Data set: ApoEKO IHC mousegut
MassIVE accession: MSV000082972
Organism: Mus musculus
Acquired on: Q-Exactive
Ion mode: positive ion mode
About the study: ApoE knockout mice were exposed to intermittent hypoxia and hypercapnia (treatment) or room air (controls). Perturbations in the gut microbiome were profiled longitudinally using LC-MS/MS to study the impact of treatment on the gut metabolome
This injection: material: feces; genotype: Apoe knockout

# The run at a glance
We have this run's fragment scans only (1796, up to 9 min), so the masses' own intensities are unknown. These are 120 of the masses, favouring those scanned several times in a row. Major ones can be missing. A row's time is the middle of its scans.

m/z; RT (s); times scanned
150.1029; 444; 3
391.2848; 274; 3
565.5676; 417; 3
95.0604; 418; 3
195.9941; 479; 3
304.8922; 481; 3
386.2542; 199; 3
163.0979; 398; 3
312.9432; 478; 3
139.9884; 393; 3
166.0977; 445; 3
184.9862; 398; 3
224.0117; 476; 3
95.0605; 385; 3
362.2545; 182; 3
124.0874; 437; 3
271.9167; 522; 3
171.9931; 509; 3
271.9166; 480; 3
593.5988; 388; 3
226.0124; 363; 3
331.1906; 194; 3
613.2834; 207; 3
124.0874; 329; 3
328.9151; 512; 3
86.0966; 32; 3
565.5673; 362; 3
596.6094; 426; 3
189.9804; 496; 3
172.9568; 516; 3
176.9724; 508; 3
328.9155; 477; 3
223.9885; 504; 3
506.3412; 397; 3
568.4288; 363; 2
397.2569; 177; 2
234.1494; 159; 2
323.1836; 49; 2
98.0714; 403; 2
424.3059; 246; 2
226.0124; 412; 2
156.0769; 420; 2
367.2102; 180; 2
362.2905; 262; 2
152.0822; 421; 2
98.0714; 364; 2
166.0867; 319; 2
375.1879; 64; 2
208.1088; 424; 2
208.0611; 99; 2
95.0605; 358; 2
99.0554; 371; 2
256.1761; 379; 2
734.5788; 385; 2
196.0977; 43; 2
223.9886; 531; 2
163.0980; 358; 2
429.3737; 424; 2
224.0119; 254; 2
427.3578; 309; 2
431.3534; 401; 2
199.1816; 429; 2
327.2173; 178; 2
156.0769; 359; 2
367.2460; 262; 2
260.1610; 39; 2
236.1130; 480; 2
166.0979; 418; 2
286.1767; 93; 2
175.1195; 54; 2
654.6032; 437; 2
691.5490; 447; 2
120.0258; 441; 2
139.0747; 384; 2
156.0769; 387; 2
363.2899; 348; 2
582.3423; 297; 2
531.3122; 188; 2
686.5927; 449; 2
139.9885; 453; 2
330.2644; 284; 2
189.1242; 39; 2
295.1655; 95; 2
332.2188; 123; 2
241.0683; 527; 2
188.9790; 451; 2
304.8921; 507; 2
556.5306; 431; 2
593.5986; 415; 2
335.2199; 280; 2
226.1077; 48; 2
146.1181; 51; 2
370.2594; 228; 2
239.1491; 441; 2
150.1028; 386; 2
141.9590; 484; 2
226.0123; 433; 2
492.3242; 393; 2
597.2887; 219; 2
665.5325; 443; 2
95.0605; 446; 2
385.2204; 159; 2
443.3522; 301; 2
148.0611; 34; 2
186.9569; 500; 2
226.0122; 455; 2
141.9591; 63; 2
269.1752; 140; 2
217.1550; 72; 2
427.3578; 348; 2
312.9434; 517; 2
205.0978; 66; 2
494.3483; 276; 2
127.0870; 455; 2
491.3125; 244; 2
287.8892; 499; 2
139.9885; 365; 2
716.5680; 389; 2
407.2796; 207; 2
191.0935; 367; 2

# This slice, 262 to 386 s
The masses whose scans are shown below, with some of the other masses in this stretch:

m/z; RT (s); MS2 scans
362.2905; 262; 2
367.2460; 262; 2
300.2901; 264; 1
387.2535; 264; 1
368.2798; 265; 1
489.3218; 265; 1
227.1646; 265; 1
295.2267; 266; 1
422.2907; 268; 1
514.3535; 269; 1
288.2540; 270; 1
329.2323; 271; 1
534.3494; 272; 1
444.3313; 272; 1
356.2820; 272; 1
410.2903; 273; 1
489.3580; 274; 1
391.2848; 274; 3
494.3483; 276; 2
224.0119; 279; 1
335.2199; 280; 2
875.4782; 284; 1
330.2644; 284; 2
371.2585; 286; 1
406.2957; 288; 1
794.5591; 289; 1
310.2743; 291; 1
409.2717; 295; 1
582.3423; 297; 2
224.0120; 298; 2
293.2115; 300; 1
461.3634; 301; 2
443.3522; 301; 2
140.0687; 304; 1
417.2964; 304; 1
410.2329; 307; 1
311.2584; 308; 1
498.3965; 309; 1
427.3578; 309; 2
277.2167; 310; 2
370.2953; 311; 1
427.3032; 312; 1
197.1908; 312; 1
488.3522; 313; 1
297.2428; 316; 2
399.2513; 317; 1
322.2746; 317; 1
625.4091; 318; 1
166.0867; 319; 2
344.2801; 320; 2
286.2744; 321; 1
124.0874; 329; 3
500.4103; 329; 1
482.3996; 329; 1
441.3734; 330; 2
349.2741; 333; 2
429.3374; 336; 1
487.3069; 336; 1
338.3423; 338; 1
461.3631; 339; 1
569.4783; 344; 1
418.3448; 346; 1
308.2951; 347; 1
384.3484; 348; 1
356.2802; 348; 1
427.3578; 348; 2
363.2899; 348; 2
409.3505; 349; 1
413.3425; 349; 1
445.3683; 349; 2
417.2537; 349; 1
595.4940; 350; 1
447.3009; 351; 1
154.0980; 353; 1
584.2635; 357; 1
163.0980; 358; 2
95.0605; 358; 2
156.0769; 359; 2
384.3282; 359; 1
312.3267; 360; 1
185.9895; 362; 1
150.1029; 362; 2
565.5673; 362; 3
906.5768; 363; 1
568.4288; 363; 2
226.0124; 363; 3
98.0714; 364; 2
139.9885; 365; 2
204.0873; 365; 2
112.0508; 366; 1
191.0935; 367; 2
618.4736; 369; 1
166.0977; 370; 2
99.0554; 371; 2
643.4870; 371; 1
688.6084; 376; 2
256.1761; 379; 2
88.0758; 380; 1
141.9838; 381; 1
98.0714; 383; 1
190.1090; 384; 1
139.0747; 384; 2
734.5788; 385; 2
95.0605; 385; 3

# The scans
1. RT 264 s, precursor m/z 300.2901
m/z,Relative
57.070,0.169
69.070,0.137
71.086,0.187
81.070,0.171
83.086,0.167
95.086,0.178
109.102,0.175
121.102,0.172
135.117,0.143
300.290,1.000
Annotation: The ion is C18H38NO2+. Estimated probability 1.00. Likely class: Fatty Acyls.
Assigned peaks:
57.070: C4H9+
69.070: C5H9+
71.086: C5H11+
81.070: C6H9+
83.086: C6H11+
95.086: C7H11+
109.102: C8H13+
121.102: C9H13+
135.117: C10H15+
300.290: precursor

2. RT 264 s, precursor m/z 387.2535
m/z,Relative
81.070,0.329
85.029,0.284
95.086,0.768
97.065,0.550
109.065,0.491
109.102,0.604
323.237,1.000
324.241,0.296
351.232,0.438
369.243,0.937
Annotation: The ion is C24H35O4+. Estimated probability 1.00.
Assigned peaks:
81.070: C6H9+
85.029: C4H5O2+
95.086: C7H11+
97.065: C6H9O+
109.065: C7H9O+
109.102: C8H13+
323.237: C23H31O+ (loss of CH2O2 + H2O)
351.232: C24H31O2+ (loss of 2 H2O)
369.243: C24H33O3+ (loss of H2O)

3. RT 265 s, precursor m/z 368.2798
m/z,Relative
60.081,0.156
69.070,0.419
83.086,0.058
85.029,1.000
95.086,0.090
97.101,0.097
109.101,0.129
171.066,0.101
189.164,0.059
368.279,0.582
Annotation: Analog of CAR 18:2; mass difference -56.0626, -C4H8. Ion C21H38NO4+, neutral C21H37NO4. Likely change: C4H8 fewer (shorter chain). The scaffold is a hypothesis.
Assigned peaks:
60.081: C3H10N+
69.070: C5H9+
83.086: C6H11+
85.029: C4H5O2+
95.086: C7H11+
97.101: C7H13+
109.101: C8H13+
189.164: C14H21+ (loss of C7H17NO4)
368.279: precursor

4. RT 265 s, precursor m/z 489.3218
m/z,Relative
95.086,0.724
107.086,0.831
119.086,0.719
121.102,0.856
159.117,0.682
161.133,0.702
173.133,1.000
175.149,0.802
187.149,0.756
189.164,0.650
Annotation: Level 3: related to the [M+H-H2O]+ ion of Arjungenin, CC1(C)CCC2(C(=O)O)CCC3(C)C(=CCC4C5(C)CC(O)C(O)C(C)(CO)C5CCC43C)C2C1O, with +O -CH2 (+1.9793 Da). Ion formula C29H45O6+. The link is tentative.
Assigned peaks:
95.086: C7H11+
119.086: C9H11+
121.102: C9H13+
159.117: C12H15+
161.133: C12H17+
173.133: C13H17+
175.149: C13H19+
187.149: C14H19+
189.164: C14H21+

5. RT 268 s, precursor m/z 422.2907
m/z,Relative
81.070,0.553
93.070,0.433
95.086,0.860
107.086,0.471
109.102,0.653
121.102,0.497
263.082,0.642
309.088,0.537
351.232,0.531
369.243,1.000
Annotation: The ion is C24H40NO5+. Estimated probability 1.00.
Assigned peaks:
81.070: C6H9+
93.070: C7H9+
95.086: C7H11+
107.086: C8H11+
109.102: C8H13+
121.102: C9H13+
351.232: C24H31O2+
369.243: C24H33O3+ (loss of 2 H2O + NH3)

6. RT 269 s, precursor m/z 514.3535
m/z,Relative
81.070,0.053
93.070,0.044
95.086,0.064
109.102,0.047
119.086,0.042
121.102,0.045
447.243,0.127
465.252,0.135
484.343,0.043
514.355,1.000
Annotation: The ion is C31H48NO5+. Another ion of the same compound would help confirm this. Estimated probability 0.92.
Assigned peaks:
81.070: C6H9+
93.070: C7H9+
95.086: C7H11+
109.102: C8H13+
119.086: C9H11+
121.102: C9H13+
484.343: C30H46NO4+ (loss of CH2O)
514.355: precursor

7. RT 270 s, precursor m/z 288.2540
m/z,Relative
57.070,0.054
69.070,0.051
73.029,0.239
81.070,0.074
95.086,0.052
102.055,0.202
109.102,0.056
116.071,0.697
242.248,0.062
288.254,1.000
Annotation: C16H34NO3+; most likely C16H33NO3 as [M+H]+. No structure assigned. Estimated probability 0.78.
Assigned peaks:
57.070: C4H9+
69.070: C5H9+
73.029: C3H5O2+
81.070: C6H9+
95.086: C7H11+
102.055: C4H8NO2+ (loss of C12H26O)
109.102: C8H13+
116.071: C5H10NO2+ (loss of C11H24O)
242.248: C15H32NO+ (loss of CH2O2)
288.254: precursor
Possible structures for C16H33NO3 [M+H]+ (probability):
2-(dodecylamino)-3-hydroxybutanoic acid, CCCCCCCCCCCCNC(C(=O)O)C(C)O, p=27%
CCCCCCCCCCCCCNC(CO)C(=O)O, p=4%
not listed, p=69%

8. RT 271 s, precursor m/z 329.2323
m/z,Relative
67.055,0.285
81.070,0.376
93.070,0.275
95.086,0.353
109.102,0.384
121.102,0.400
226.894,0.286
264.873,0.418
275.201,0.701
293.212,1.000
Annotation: The ion is C18H33O5+. Estimated probability 1.00. Likely class: Fatty Acyls.
Assigned peaks:
67.055: C5H7+
81.070: C6H9+
93.070: C7H9+
95.086: C7H11+
109.102: C8H13+
121.102: C9H13+
275.201: C18H27O2+ (loss of 3 H2O)
293.212: C18H29O3+ (loss of 2 H2O)

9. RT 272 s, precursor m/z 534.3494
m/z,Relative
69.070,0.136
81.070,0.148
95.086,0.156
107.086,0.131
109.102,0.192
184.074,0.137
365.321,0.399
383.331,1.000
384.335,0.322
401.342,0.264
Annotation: Best ion formula, uncertain: C27H52NO7S+. A better scan would help confirm this.

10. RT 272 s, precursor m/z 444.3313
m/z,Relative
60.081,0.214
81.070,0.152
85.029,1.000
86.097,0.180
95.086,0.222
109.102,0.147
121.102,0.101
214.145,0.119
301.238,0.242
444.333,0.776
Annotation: Level 3: CAR 17:1;O2 | C24H45NO6 | [M+H]+.
Assigned peaks:
60.081: C3H10N+
81.070: C6H9+
85.029: C4H5O2+
86.097: C5H12N+
95.086: C7H11+
109.102: C8H13+
121.102: C9H13+
214.145: C11H20NO3+
301.238: C17H33O4+ (loss of C7H13NO2)
444.333: precursor

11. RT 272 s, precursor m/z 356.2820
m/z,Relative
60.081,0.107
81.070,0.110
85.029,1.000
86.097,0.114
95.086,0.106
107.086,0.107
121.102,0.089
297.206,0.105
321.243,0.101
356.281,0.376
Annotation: Probably CAR 13:1, C20H38NO4, as [M]+. Estimated probability 0.74.
Assigned peaks:
60.081: C3H10N+
81.070: C6H9+
85.029: C4H5O2+
86.097: C5H12N+
95.086: C7H11+
107.086: C8H11+
121.102: C9H13+
297.206: C17H29O4+ (loss of C3H9N)
321.243: C20H33O3+ (loss of H2O + NH3)
356.281: precursor

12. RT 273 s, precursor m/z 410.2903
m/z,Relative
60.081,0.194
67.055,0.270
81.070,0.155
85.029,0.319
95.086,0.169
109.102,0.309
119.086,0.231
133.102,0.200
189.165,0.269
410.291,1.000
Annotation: Fragments are those of a acylcarnitine. Mass fits CAR 16:3;O, C23H39NO5, as [M+H]+.
Assigned peaks:
60.081: C3H10N+
67.055: C5H7+
81.070: C6H9+
85.029: C4H5O2+
95.086: C7H11+
109.102: C8H13+
119.086: C9H11+
133.102: C10H13+
189.165: C14H21+
410.291: precursor

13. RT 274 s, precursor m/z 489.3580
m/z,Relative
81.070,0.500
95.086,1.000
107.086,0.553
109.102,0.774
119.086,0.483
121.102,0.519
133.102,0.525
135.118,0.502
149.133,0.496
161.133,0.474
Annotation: Precursor ion composition C30H49O5+; no structure assigned.
Assigned peaks:
81.070: C6H9+
95.086: C7H11+
107.086: C8H11+
109.102: C8H13+
119.086: C9H11+
121.102: C9H13+
133.102: C10H13+
135.118: C10H15+
149.133: C11H17+
161.133: C12H17+

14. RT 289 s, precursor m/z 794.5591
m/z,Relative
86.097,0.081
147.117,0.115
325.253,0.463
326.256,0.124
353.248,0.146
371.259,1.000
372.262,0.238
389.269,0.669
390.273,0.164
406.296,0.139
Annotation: Best ion formula, uncertain: C48H76NO8+. Another ion of the same compound would help confirm this. Estimated probability 0.84.
Assigned peaks:
86.097: C5H12N+
147.117: C11H15+
325.253: C23H33O+
353.248: C24H33O2+
371.259: C24H35O3+
389.269: C24H37O4+
406.296: C24H40NO4+

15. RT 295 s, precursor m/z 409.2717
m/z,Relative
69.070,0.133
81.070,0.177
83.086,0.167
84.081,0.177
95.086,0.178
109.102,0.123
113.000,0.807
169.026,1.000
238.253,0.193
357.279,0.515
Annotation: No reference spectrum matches. No confident formula. Low-mass fragments fit 109.102 C8H13+, 95.086 C7H11+, 84.081 C5H10N+, 83.086 C6H11+, 81.070 C6H9+, 69.070 C5H9+. Possible markers: 84.081 (lysine or pipecolate immonium).

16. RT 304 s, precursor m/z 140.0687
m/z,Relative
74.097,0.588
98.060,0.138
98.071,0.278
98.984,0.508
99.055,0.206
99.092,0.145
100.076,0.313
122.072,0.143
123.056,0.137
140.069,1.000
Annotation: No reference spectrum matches. No confident formula. Low-mass fragments fit 100.076 C5H10NO+, 99.055 C4H7N2O+, 98.071 C4H8N3+, 98.060 C5H8NO+.

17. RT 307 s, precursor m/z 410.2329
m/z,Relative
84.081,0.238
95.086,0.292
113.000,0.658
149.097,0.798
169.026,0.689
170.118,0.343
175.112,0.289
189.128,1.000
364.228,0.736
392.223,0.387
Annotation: The ion is C25H32NO4+. A better scan would help confirm this. Estimated probability 0.95.
Assigned peaks:
84.081: C5H10N+
95.086: C7H11+
149.097: C10H13O+
170.118: C9H16NO2+
175.112: C12H15O+
189.128: C13H17O+
364.228: C24H30NO2+ (loss of CH2O2)
392.223: C25H30NO3+ (loss of H2O)

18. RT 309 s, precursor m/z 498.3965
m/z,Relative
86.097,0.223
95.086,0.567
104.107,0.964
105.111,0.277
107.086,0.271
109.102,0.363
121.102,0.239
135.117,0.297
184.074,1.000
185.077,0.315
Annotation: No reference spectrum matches. No confident formula. Low-mass fragments fit 135.117 C10H15+, 121.102 C9H13+, 109.102 C8H13+, 107.086 C8H11+, 104.107 C5H14NO+, 95.086 C7H11+, 86.097 C5H12N+. Possible markers: 104.107 (choline).

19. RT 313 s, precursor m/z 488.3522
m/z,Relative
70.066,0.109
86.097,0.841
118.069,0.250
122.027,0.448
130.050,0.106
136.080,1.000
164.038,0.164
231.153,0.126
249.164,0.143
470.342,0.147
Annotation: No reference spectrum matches. Ranked ion formulas (unconfirmed): C25H50N3O4S+ 0.42. Losses from the precursor: H2O to 470.342. Low-mass fragments fit 130.050 C5H8NO3+, 86.097 C5H12N+, 70.066 C4H8N+. Possible markers: 86.097 (leucine or isoleucine immonium).

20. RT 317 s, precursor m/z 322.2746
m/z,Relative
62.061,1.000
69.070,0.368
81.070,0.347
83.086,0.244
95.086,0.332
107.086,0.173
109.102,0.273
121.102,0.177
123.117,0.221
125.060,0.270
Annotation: NAE 18:3, C20H35NO2, [M+H]+; N-acylethanolamine by its class-specific fragments. Double-bond position and branching are not determined.
Assigned peaks:
62.061: C2H8NO+
69.070: C5H9+
81.070: C6H9+
83.086: C6H11+
95.086: C7H11+
107.086: C8H11+
109.102: C8H13+
121.102: C9H13+
123.117: C9H15+ (loss of C11H21NO2)
125.060: C7H9O2+ (loss of C13H27N)

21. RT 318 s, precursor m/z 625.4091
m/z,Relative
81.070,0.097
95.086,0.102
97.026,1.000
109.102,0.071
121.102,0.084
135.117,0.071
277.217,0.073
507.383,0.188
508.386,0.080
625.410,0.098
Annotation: C36H58NaO7+; most likely C36H58O7 as [M+Na]+. No structure assigned. Estimated probability 0.76.
Assigned peaks:
81.070: C6H9+
95.086: C7H11+
97.026: C3H6NaO2+
109.102: C8H13+
121.102: C9H13+
135.117: C10H15+
277.217: C18H29O2+
625.410: precursor

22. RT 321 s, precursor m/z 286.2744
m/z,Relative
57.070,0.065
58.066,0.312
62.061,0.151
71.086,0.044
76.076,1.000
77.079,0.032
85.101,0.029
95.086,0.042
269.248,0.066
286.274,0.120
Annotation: [M+H]+ of C17H35NO2; a weak lead is N-(2-hydroxypropyl)tetradecanamide, CCCCCCCCCCCCCC(=O)NCC(C)O or something close to it. Estimated probability 0.57.
Assigned peaks:
57.070: C4H9+
58.066: C3H8N+
62.061: C2H8NO+
71.086: C5H11+
76.076: C3H10NO+
95.086: C7H11+
269.248: C17H33O2+ (loss of NH3)
286.274: precursor

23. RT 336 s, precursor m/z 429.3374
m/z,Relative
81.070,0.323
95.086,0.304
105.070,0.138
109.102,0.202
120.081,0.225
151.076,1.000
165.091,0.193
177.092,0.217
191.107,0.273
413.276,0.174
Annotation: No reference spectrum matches. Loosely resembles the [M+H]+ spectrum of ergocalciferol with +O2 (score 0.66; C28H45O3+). Ranked ion formulas (unconfirmed): C28H45O3+ 0.63. If C28H45O3+: assigned product ions: 191.107 C12H15O2+, 177.092 C11H13O2+, 165.091 C10H13O2+, 151.076 C9H11O2+, 109.102 C8H13+, 105.070 C8H9+, 95.086 C7H11+, 81.070 C6H9+.

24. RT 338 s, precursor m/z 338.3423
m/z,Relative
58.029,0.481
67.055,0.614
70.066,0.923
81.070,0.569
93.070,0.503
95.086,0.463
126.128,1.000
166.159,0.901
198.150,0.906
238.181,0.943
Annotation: C22H44NO+; most likely C22H43NO as [M+H]+. No structure assigned. Estimated probability 0.76.
Assigned peaks:
58.029: C2H4NO+
67.055: C5H7+
70.066: C4H8N+
81.070: C6H9+
93.070: C7H9+
95.086: C7H11+
126.128: C8H16N+
166.159: C11H20N+ (loss of C11H24O)

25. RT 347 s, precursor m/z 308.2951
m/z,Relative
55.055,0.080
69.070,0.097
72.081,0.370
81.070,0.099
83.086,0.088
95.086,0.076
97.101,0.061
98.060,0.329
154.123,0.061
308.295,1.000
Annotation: Probably FA 16:1 amide of pyrrolidine, C20H37NO, as [M+H]+. Estimated probability 0.73.
Assigned peaks:
55.055: C4H7+
69.070: C5H9+
72.081: C4H10N+
81.070: C6H9+
83.086: C6H11+
95.086: C7H11+
97.101: C7H13+
98.060: C5H8NO+
154.123: C9H16NO+ (loss of C11H22)
308.295: precursor

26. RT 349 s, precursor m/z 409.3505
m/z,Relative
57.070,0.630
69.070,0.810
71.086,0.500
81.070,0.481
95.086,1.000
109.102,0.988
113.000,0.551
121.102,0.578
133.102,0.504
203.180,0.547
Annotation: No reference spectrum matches. No confident formula. Low-mass fragments fit 133.102 C10H13+, 121.102 C9H13+, 109.102 C8H13+, 95.086 C7H11+, 81.070 C6H9+, 71.086 C5H11+, 69.070 C5H9+, 57.070 C4H9+.

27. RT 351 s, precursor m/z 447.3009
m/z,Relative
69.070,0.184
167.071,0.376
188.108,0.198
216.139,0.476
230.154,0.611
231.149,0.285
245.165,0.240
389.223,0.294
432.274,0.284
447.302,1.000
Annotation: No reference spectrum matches. No confident formula. Low-mass fragments fit 69.070 C5H9+.

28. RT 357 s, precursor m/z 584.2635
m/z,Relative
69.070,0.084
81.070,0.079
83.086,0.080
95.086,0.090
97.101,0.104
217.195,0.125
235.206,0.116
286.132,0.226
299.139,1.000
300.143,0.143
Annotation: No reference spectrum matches. No confident formula. Low-mass fragments fit 97.101 C7H13+, 95.086 C7H11+, 83.086 C6H11+, 81.070 C6H9+, 69.070 C5H9+.

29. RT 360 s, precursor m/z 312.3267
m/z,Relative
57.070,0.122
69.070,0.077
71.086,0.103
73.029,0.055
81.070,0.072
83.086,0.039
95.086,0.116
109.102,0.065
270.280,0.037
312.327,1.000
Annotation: Best ion formula, uncertain: C20H42NO+. Estimated probability 0.78.
Assigned peaks:
57.070: C4H9+
69.070: C5H9+
71.086: C5H11+
81.070: C6H9+
83.086: C6H11+
95.086: C7H11+
109.102: C8H13+
270.280: C17H36NO+ (loss of C3H6)
312.327: precursor

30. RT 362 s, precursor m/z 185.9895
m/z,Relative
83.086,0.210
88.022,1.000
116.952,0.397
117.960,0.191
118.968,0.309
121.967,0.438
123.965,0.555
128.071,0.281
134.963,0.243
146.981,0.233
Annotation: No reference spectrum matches. Ranked ion formulas (unconfirmed): C3H8NO4S2+ 0.13.

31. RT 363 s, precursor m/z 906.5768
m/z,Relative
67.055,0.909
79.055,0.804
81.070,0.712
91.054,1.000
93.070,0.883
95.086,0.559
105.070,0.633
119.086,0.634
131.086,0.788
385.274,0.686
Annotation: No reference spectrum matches. No confident formula. Low-mass fragments fit 131.086 C10H11+, 119.086 C9H11+, 105.070 C8H9+, 95.086 C7H11+, 93.070 C7H9+, 91.054 C7H7+, 81.070 C6H9+, 79.055 C6H7+, 67.055 C5H7+. Possible markers: 91.054 (benzyl or tropylium).

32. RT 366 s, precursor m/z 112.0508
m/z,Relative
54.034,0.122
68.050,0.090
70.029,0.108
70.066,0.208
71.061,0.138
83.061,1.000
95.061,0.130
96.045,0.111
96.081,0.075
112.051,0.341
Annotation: C4H6N3O+; most likely C4H5N3O as [M+H]+. No structure assigned.

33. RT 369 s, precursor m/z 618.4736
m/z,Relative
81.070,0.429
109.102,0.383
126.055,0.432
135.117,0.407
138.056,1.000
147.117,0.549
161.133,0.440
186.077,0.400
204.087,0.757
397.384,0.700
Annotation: C37H64NO6+; most likely C37H63NO6 as [M+H]+. No structure assigned. Estimated probability 0.87.
Assigned peaks:
81.070: C6H9+
109.102: C8H13+
126.055: C6H8NO2+
135.117: C10H15+
138.056: C7H8NO2+
147.117: C11H15+
161.133: C12H17+
186.077: C8H12NO4+
204.087: C8H14NO5+
397.384: C29H49+
Possible structures for C37H63NO6 [M+H]+ (probability):
CCC(CCC(C)C1CCC2C3CC=C4CC(OC5OC(CO)C(O)C(O)C5NC(C)=O)CCC4(C)C3CCC12C)C(C)C, p=21%
not listed, p=79%

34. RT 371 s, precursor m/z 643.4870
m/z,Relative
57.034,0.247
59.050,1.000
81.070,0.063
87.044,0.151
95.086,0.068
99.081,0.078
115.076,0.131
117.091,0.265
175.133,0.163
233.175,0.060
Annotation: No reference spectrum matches. No confident formula. Low-mass fragments fit 117.091 C6H13O2+, 115.076 C6H11O2+, 99.081 C6H11O+, 95.086 C7H11+, 87.044 C4H7O2+, 81.070 C6H9+, 59.050 C3H7O+, 57.034 C3H5O+.

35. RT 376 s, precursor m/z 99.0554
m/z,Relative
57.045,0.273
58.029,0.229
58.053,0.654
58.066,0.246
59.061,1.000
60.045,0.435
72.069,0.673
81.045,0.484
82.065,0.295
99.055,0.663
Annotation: C4H7N2O+; most likely C4H6N2O as [M+H]+. No structure assigned. Estimated probability 0.73.
Assigned peaks:
57.045: C2H5N2+ (loss of C2H2O)
58.029: C2H4NO+ (loss of C2H3N)
60.045: C2H6NO+ (loss of C2HN)
81.045: C4H5N2+ (loss of H2O)
99.055: precursor

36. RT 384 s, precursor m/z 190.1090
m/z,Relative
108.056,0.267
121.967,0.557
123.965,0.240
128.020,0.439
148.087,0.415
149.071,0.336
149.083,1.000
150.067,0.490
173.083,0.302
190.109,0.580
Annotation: Best ion formula, uncertain: C9H12N5+.

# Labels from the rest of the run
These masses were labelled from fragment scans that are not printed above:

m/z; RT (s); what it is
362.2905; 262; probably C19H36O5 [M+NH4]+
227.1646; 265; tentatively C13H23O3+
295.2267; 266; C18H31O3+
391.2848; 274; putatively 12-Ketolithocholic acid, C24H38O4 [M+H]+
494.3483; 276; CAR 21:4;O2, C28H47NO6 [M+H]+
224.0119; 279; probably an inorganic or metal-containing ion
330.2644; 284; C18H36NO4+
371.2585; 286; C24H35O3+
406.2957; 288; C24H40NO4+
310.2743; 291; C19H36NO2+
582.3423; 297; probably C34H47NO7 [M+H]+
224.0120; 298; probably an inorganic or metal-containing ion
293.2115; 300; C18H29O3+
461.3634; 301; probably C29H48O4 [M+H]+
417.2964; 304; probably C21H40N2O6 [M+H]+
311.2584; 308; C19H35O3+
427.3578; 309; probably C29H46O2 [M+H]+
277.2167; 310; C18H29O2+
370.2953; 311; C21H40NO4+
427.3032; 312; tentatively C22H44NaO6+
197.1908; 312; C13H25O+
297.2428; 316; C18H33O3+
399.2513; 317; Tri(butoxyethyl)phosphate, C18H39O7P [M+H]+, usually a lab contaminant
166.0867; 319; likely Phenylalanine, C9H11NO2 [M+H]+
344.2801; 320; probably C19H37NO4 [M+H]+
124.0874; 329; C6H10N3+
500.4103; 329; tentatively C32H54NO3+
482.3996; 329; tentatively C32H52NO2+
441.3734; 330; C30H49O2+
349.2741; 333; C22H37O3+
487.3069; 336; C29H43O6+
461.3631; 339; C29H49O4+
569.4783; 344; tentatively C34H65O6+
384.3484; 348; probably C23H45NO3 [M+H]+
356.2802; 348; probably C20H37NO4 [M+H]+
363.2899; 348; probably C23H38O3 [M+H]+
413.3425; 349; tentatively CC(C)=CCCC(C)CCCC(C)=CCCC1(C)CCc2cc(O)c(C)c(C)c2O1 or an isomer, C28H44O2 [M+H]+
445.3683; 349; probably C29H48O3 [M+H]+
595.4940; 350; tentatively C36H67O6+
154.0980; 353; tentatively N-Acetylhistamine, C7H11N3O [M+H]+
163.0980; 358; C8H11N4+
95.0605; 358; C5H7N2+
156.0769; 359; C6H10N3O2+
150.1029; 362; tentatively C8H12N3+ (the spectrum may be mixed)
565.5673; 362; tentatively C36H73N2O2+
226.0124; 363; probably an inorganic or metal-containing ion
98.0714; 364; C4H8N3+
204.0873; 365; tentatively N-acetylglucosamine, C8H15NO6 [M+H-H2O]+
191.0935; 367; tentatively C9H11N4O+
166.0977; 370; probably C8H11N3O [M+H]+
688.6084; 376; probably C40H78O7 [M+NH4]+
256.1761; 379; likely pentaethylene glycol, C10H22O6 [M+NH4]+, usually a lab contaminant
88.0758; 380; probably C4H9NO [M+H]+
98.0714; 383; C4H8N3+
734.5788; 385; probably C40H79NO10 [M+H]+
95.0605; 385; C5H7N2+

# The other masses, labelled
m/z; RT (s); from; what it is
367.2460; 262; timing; probably [M+Na]+ of the molecule that gives 362.2905 (C19H36O5)
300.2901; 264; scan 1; C18H38NO2+
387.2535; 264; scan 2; C24H35O4+
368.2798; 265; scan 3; C21H38NO4+
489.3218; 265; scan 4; C29H45O6+
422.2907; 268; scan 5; C24H40NO5+
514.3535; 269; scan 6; probably C31H48NO5+
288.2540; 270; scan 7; probably C16H33NO3 [M+H]+
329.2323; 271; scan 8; C18H33O5+
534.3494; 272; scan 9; tentatively C27H52NO7S+
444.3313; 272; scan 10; CAR 17:1;O2, C24H45NO6 [M+H]+
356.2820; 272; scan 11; likely CAR 13:1, C20H38NO4 [M]+
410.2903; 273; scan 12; CAR 16:3;O, C23H39NO5 [M+H]+
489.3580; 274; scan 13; C30H49O5+
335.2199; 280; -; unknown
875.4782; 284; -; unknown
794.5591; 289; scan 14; tentatively C48H76NO8+
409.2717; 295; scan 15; unknown
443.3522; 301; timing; probably [M+H-H2O]+ of the molecule that gives 461.3634 (C29H48O4)
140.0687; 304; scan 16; unknown
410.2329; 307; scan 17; probably C25H32NO4+
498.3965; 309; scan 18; unknown
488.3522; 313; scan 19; unknown
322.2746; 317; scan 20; NAE 18:3, C20H35NO2 [M+H]+
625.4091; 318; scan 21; probably C36H58O7 [M+Na]+
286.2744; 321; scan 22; tentatively N-(2-hydroxypropyl)tetradecanamide or an isomer, C17H35NO2 [M+H]+, usually a lab contaminant
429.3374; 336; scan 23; unknown
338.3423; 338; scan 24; probably C22H43NO [M+H]+
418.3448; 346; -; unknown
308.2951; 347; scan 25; likely FA 16:1 amide of pyrrolidine, C20H37NO [M+H]+
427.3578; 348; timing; probably [M+H-H2O]+ of the molecule that gives 445.3683 (C29H48O3)
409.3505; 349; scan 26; unknown
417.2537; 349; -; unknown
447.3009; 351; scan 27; unknown
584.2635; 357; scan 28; unknown
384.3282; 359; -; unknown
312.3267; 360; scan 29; tentatively C20H42NO+
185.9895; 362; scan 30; unknown
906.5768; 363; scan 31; unknown
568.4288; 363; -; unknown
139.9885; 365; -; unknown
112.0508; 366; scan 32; probably C4H5N3O [M+H]+
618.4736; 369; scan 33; probably C37H63NO6 [M+H]+
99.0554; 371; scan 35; probably C4H6N2O [M+H]+
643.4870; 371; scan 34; unknown
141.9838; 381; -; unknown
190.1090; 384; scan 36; tentatively C9H12N5+
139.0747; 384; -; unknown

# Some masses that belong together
- At 262 s, 2 masses probably come from one molecule, C19H36O5: 362.2905 [M+NH4]+ and 367.2460 [M+Na]+.
- At 301 s, 2 masses probably come from one molecule, C29H48O4: 461.3634 [M+H]+ and 443.3522 [M+H-H2O]+.
- At 349 s, 2 masses probably come from one molecule, C29H48O3: 445.3683 [M+H]+ and 427.3578 [M+H-H2O]+.